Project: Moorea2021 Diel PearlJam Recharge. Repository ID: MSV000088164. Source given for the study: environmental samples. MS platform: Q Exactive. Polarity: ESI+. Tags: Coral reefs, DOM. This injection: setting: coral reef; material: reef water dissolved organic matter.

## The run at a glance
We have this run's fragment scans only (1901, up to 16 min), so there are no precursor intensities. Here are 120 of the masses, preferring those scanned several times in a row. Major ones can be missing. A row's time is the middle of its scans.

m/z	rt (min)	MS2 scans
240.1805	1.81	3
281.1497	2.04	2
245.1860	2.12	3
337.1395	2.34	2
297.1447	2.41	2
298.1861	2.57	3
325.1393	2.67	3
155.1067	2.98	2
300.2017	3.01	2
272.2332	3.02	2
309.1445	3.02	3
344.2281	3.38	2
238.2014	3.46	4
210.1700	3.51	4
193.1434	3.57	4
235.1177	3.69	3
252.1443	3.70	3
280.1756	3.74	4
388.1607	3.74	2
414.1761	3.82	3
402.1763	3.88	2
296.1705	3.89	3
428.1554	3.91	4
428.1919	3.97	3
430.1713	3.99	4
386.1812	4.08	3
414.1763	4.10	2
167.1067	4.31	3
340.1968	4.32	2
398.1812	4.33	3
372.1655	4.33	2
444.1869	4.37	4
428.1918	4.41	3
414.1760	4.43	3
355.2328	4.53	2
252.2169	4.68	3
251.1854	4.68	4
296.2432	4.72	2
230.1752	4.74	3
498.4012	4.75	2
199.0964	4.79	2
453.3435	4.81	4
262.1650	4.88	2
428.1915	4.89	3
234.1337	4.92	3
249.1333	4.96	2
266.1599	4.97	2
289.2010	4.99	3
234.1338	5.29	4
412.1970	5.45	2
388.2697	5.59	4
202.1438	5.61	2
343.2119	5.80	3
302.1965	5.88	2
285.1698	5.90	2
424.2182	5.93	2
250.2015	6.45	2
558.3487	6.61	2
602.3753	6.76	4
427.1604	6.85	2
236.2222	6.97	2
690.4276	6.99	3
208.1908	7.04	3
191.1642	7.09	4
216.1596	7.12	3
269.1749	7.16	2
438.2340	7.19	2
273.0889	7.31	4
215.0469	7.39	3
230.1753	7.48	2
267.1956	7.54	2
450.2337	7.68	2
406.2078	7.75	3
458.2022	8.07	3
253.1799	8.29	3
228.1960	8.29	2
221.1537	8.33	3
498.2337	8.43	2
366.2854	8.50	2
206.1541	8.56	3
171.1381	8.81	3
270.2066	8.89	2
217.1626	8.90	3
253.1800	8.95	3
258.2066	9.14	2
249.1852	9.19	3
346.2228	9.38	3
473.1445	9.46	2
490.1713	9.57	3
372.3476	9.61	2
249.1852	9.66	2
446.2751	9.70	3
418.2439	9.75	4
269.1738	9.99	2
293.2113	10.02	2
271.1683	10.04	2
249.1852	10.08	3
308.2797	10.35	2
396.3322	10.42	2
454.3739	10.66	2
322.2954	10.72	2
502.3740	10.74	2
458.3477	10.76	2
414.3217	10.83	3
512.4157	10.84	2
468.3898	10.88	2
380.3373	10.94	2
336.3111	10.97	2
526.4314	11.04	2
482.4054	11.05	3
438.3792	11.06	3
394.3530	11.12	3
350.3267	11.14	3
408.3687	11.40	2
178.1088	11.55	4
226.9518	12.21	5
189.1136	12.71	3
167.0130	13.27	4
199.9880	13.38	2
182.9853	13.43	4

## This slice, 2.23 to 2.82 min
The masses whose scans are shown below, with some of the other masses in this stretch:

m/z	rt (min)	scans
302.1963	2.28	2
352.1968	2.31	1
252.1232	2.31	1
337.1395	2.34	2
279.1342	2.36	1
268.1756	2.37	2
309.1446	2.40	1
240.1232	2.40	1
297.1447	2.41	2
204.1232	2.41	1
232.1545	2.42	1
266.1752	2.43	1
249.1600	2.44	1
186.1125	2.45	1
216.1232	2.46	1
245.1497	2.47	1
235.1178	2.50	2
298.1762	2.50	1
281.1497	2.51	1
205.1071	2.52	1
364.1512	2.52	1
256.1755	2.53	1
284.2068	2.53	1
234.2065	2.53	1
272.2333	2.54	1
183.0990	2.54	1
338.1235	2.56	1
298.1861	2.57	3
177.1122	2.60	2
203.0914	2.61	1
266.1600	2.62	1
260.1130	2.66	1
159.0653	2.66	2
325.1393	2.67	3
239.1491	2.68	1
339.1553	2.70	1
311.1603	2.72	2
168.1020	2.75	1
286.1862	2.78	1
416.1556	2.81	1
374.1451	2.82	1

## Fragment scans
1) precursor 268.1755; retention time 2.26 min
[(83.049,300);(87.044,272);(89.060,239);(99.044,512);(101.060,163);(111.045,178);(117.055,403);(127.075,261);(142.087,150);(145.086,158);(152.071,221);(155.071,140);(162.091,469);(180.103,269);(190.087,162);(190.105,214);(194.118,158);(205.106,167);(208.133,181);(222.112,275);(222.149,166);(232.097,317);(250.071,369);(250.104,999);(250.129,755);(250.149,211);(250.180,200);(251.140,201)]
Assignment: Best ion formula, uncertain: C11H26NO6+. A better scan would help confirm this.

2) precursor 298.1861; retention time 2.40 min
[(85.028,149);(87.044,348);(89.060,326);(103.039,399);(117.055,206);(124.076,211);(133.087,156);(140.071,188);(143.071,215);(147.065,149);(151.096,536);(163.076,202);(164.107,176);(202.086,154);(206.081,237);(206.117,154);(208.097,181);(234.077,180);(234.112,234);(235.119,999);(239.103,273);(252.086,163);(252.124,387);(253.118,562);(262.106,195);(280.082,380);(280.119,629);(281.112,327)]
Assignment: Ion formula C12H28NO7+; adduct and structure open. A better scan would help confirm this.

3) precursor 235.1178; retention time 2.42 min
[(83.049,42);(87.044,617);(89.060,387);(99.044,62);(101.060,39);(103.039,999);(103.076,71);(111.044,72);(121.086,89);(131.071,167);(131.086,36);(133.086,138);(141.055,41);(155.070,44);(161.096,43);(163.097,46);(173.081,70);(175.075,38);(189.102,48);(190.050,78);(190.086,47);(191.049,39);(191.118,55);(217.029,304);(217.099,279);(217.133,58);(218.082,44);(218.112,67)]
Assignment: C10H19O6+; most likely C10H18O6 as [M+H]+. No structure assigned.
Annotated peaks:
  83.049 C5H7O+
  87.044 C4H7O2+
  89.060 C4H9O2+
  99.044 C5H7O2+
  103.039 C4H7O3+
  103.076 C5H11O2+
  111.044 C6H7O2+
  121.086 C5H13O3+
  131.071 C6H11O3+
  133.086 C6H13O3+
  141.055 C7H9O3+
  155.070 C8H11O3+
  163.097 C7H15O4+ (C3H4O2 lost)
  173.081 C8H13O4+ (C2H6O2 lost)

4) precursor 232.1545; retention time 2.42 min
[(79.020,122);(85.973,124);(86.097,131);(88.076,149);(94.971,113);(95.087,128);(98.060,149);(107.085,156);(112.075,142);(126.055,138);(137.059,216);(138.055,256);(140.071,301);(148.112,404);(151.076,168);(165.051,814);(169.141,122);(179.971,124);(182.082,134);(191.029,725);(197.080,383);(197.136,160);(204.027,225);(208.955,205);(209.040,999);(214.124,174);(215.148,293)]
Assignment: Best ion formula, uncertain: C11H22NO4+. A better scan would help confirm this.

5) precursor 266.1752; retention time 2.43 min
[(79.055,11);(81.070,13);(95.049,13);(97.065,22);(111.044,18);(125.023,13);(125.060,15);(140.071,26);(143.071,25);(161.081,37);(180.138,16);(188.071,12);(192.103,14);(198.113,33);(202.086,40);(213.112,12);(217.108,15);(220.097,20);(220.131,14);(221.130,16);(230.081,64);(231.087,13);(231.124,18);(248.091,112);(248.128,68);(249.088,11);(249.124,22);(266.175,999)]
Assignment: Best ion formula, uncertain: C15H24NO3+.

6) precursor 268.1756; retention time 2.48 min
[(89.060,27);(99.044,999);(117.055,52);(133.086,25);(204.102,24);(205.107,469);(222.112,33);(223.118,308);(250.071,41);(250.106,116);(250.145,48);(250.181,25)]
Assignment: Best ion formula, uncertain: C11H26NO6+.
Annotated peaks:
  99.044 C5H7O2+
  117.055 C5H9O3+
  205.107 C9H17O5+
  223.118 C9H19O6+ (C2H7N lost)

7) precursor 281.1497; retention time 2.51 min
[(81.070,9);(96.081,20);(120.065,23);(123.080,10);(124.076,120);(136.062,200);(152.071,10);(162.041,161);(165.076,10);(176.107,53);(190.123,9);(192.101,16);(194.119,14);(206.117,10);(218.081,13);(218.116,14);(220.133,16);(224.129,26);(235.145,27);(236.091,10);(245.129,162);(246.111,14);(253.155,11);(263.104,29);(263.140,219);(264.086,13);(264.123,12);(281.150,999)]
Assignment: Best ion formula, uncertain: C14H21N2O4+.
Annotated peaks:
  81.070 C6H9+
  96.081 C6H10N+
  120.065 C4H10NO3+
  124.076 C7H10NO+
  152.071 C8H10NO2+
  176.107 C11H14NO+
  190.123 C12H16NO+ (C2H5NO3 lost)
  192.101 C11H14NO2+ (C3H7NO2 lost)
  194.119 C11H16NO2+ (C3H5NO2 lost)
  206.117 C12H16NO2+ (C2H5NO2 lost)
  218.081 C12H12NO3+
  220.133 C13H18NO2+ (CH3NO2 lost)
  224.129 C12H18NO3+ (C2H3NO lost)
  235.145 C13H19N2O2+ (CH2O2 lost)
  245.129 C14H17N2O2+ (2 H2O lost)
  253.155 C13H21N2O3+ (CO lost)
  263.140 C14H19N2O3+ (H2O lost)
  264.123 C14H18NO4+ (NH3 lost)
  281.150 C14H21N2O4+ (precursor)

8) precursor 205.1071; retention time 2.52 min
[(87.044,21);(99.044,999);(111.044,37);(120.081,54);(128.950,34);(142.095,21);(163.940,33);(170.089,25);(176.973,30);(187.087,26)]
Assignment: C9H17O5+; most likely C9H16O5 as [M+H]+. No structure assigned.
Annotated peaks:
  99.044 C5H7O2+

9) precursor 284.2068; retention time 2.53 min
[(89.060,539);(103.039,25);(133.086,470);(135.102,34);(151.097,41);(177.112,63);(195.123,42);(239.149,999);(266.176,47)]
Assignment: Tentatively 3,6,9,12,15-Pentaoxaheptadecan-1-ol, CCOCCOCCOCCOCCOCCO (C12H26O6, [M+NH4]+). Likely class: Organooxygen compounds.
Chance of each structure for C12H26O6 [M+NH4]+:
  3,6,9,12,15-Pentaoxaheptadecan-1-ol, CCOCCOCCOCCOCCOCCO (0.54)
  other (0.46)
Annotated peaks:
  89.060 C4H9O2+
  133.086 C6H13O3+
  151.097 C6H15O4+
  195.123 C8H19O5+ (C4H11NO lost)
  239.149 C10H23O6+ (C2H7N lost)

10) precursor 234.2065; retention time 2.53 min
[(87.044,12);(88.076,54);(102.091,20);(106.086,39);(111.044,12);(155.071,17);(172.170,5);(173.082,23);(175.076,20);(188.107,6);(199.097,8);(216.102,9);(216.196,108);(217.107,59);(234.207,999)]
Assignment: Losses from the precursor: H2O to 216.196. Low-mass fragments fit 172.170 C10H22NO+, 106.086 C4H12NO2+, 102.091 C5H12NO+, 88.076 C4H10NO+.

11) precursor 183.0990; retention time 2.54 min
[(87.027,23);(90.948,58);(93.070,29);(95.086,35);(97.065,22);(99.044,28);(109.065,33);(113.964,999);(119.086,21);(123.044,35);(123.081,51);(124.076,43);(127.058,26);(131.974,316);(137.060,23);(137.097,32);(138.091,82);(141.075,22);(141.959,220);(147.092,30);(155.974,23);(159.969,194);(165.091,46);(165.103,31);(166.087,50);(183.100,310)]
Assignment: Best ion formula, uncertain: C6H11N6O+. The call may need more than this one scan. Much of the strong signal is not assigned to this ion.

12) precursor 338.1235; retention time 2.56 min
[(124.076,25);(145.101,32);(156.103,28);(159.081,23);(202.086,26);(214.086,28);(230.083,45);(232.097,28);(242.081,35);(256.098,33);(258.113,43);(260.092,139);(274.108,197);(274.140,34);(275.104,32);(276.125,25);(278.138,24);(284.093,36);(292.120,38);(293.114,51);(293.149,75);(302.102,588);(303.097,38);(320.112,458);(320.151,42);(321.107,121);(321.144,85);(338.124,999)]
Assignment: C16H20NO7+; most likely C16H19NO7 as [M+H]+. No structure assigned.
Annotated peaks:
  124.076 C7H10NO+
  145.101 C11H13+
  156.103 C8H14NO2+
  202.086 C12H12NO2+
  214.086 C13H12NO2+
  232.097 C13H14NO3+
  242.081 C14H12NO3+
  258.113 C15H16NO3+ (CH4O4 lost)
  260.092 C14H14NO4+ (C2H6O3 lost)
  274.108 C15H16NO4+ (CH2O2 + H2O lost)
  284.093 C16H14NO4+ (3 H2O lost)
  302.102 C16H16NO5+ (2 H2O lost)
  320.112 C16H18NO6+ (H2O lost)
  338.124 C16H20NO7+ (precursor)

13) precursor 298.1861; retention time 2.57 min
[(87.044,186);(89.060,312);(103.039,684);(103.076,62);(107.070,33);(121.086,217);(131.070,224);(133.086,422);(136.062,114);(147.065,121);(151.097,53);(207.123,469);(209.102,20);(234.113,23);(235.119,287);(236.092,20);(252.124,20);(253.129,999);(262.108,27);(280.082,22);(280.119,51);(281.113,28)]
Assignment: C12H28NO7+; most likely C12H24O7 as [M+NH4]+. No structure assigned.
Chance of each structure for C12H24O7 [M+NH4]+:
  CCOC(=O)COCCOCCOCCOCCO (0.26)
  other (0.74)
Annotated peaks:
  87.044 C4H7O2+
  89.060 C4H9O2+
  103.039 C4H7O3+
  103.076 C5H11O2+
  121.086 C5H13O3+
  131.070 C6H11O3+
  133.086 C6H13O3+
  147.065 C6H11O4+
  151.097 C6H15O4+
  207.123 C9H19O5+ (C3H9NO2 lost)
  235.119 C10H19O6+
  253.129 C10H21O7+ (C2H7N lost)

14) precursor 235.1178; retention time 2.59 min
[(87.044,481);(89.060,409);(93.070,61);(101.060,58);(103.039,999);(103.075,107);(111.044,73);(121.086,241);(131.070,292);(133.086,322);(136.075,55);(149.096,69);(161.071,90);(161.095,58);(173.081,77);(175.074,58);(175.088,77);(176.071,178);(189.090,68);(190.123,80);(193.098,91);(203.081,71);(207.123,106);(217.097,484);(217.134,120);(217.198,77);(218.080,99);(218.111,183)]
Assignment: Best ion formula, uncertain: C10H19O6+. May be an in-source fragment.
Annotated peaks:
  87.044 C4H7O2+
  89.060 C4H9O2+
  93.070 C7H9+
  101.060 C5H9O2+
  103.039 C4H7O3+
  103.075 C5H11O2+
  111.044 C6H7O2+
  121.086 C5H13O3+
  131.070 C6H11O3+
  133.086 C6H13O3+
  173.081 C8H13O4+ (C2H6O2 lost)
  207.123 C9H19O5+ (CO lost)

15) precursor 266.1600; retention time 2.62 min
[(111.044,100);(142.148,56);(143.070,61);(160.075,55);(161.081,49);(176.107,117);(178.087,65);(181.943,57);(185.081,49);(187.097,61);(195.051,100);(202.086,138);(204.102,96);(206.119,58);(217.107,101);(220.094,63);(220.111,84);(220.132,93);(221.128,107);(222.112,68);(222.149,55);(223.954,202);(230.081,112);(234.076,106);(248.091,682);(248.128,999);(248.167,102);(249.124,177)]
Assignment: C11H24NO6+; most likely C11H20O6 as [M+NH4]+. No structure assigned.

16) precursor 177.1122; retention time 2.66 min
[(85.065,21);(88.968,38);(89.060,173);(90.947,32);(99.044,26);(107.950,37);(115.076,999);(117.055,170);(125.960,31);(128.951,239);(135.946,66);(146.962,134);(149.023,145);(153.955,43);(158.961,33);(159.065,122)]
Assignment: C8H17O4+; most likely C8H16O4 as [M+H]+. No structure assigned.
Annotated peaks:
  89.060 C4H9O2+ (C4H8O2 lost)
  115.076 C6H11O2+ (C2H6O2 lost)
  117.055 C5H9O3+ (C3H8O lost)

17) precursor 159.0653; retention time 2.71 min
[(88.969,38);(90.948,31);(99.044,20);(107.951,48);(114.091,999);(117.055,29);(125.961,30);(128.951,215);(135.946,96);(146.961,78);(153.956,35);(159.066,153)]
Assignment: Ion formula C7H11O4+; adduct and structure open. A better scan would help confirm this. Much of the strong signal is not assigned to this ion.

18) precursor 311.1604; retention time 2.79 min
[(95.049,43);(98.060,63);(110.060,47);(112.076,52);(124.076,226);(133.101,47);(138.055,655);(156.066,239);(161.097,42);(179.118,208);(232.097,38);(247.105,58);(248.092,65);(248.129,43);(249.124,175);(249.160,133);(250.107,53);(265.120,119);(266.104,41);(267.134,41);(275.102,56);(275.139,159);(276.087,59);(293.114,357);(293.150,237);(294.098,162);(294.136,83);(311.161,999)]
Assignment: C15H23N2O5+; most likely C15H22N2O5 as [M+H]+. No structure assigned.
Annotated peaks:
  95.049 C6H7O+
  98.060 C5H8NO+
  110.060 C6H8NO+
  112.076 C6H10NO+
  124.076 C7H10NO+
  133.101 C10H13+
  138.055 C7H8NO2+
  156.066 C7H10NO3+
  161.097 C11H13O+
  179.118 C10H15N2O+
  232.097 C13H14NO3+
  248.092 C13H14NO4+
  248.129 C14H18NO3+ (CH5NO2 lost)
  249.124 C13H17N2O3+ (C2H6O2 lost)
  249.160 C14H21N2O2+ (CH2O3 lost)
  250.107 C13H16NO4+ (C2H7NO lost)
  267.134 C13H19N2O4+ (C2H4O lost)
  275.139 C15H19N2O3+ (2 H2O lost)
  293.150 C15H21N2O4+ (H2O lost)
  311.161 C15H23N2O5+ (precursor)

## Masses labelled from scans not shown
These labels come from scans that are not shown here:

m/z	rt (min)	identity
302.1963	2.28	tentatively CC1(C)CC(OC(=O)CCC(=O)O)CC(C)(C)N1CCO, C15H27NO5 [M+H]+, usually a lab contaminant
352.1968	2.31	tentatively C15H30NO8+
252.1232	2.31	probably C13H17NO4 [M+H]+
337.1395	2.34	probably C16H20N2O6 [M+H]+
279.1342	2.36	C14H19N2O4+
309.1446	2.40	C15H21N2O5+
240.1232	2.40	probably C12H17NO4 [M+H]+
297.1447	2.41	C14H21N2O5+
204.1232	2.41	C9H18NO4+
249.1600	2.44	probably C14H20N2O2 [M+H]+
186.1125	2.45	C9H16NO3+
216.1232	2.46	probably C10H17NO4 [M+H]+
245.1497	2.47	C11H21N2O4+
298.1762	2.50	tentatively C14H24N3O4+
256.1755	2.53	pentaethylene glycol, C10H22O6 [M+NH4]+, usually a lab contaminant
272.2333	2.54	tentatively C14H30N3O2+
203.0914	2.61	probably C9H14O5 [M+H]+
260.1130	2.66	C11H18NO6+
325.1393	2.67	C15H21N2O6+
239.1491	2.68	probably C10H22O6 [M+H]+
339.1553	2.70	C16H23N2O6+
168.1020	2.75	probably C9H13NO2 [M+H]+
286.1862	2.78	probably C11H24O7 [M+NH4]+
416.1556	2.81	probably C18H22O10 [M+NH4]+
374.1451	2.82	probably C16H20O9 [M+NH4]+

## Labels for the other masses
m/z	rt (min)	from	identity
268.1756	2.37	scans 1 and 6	tentatively C11H26NO6+
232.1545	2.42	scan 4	tentatively C11H22NO4+
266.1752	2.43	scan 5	tentatively C15H24NO3+
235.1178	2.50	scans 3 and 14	probably C10H18O6 [M+H]+
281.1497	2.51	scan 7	tentatively C14H21N2O4+
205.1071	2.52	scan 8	probably C9H16O5 [M+H]+
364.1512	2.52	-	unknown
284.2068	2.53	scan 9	tentatively 3,6,9,12,15-Pentaoxaheptadecan-1-ol, C12H26O6 [M+NH4]+, usually a lab contaminant
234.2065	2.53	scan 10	unknown
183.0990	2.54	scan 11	tentatively C6H11N6O+ (the spectrum may be mixed)
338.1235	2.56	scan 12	probably C16H19NO7 [M+H]+
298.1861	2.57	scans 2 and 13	probably C12H24O7 [M+NH4]+
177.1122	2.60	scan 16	probably C8H16O4 [M+H]+
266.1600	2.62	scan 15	probably C11H20O6 [M+NH4]+
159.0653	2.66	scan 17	probably C7H11O4+ (the spectrum may be mixed)
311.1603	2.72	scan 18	probably C15H22N2O5 [M+H]+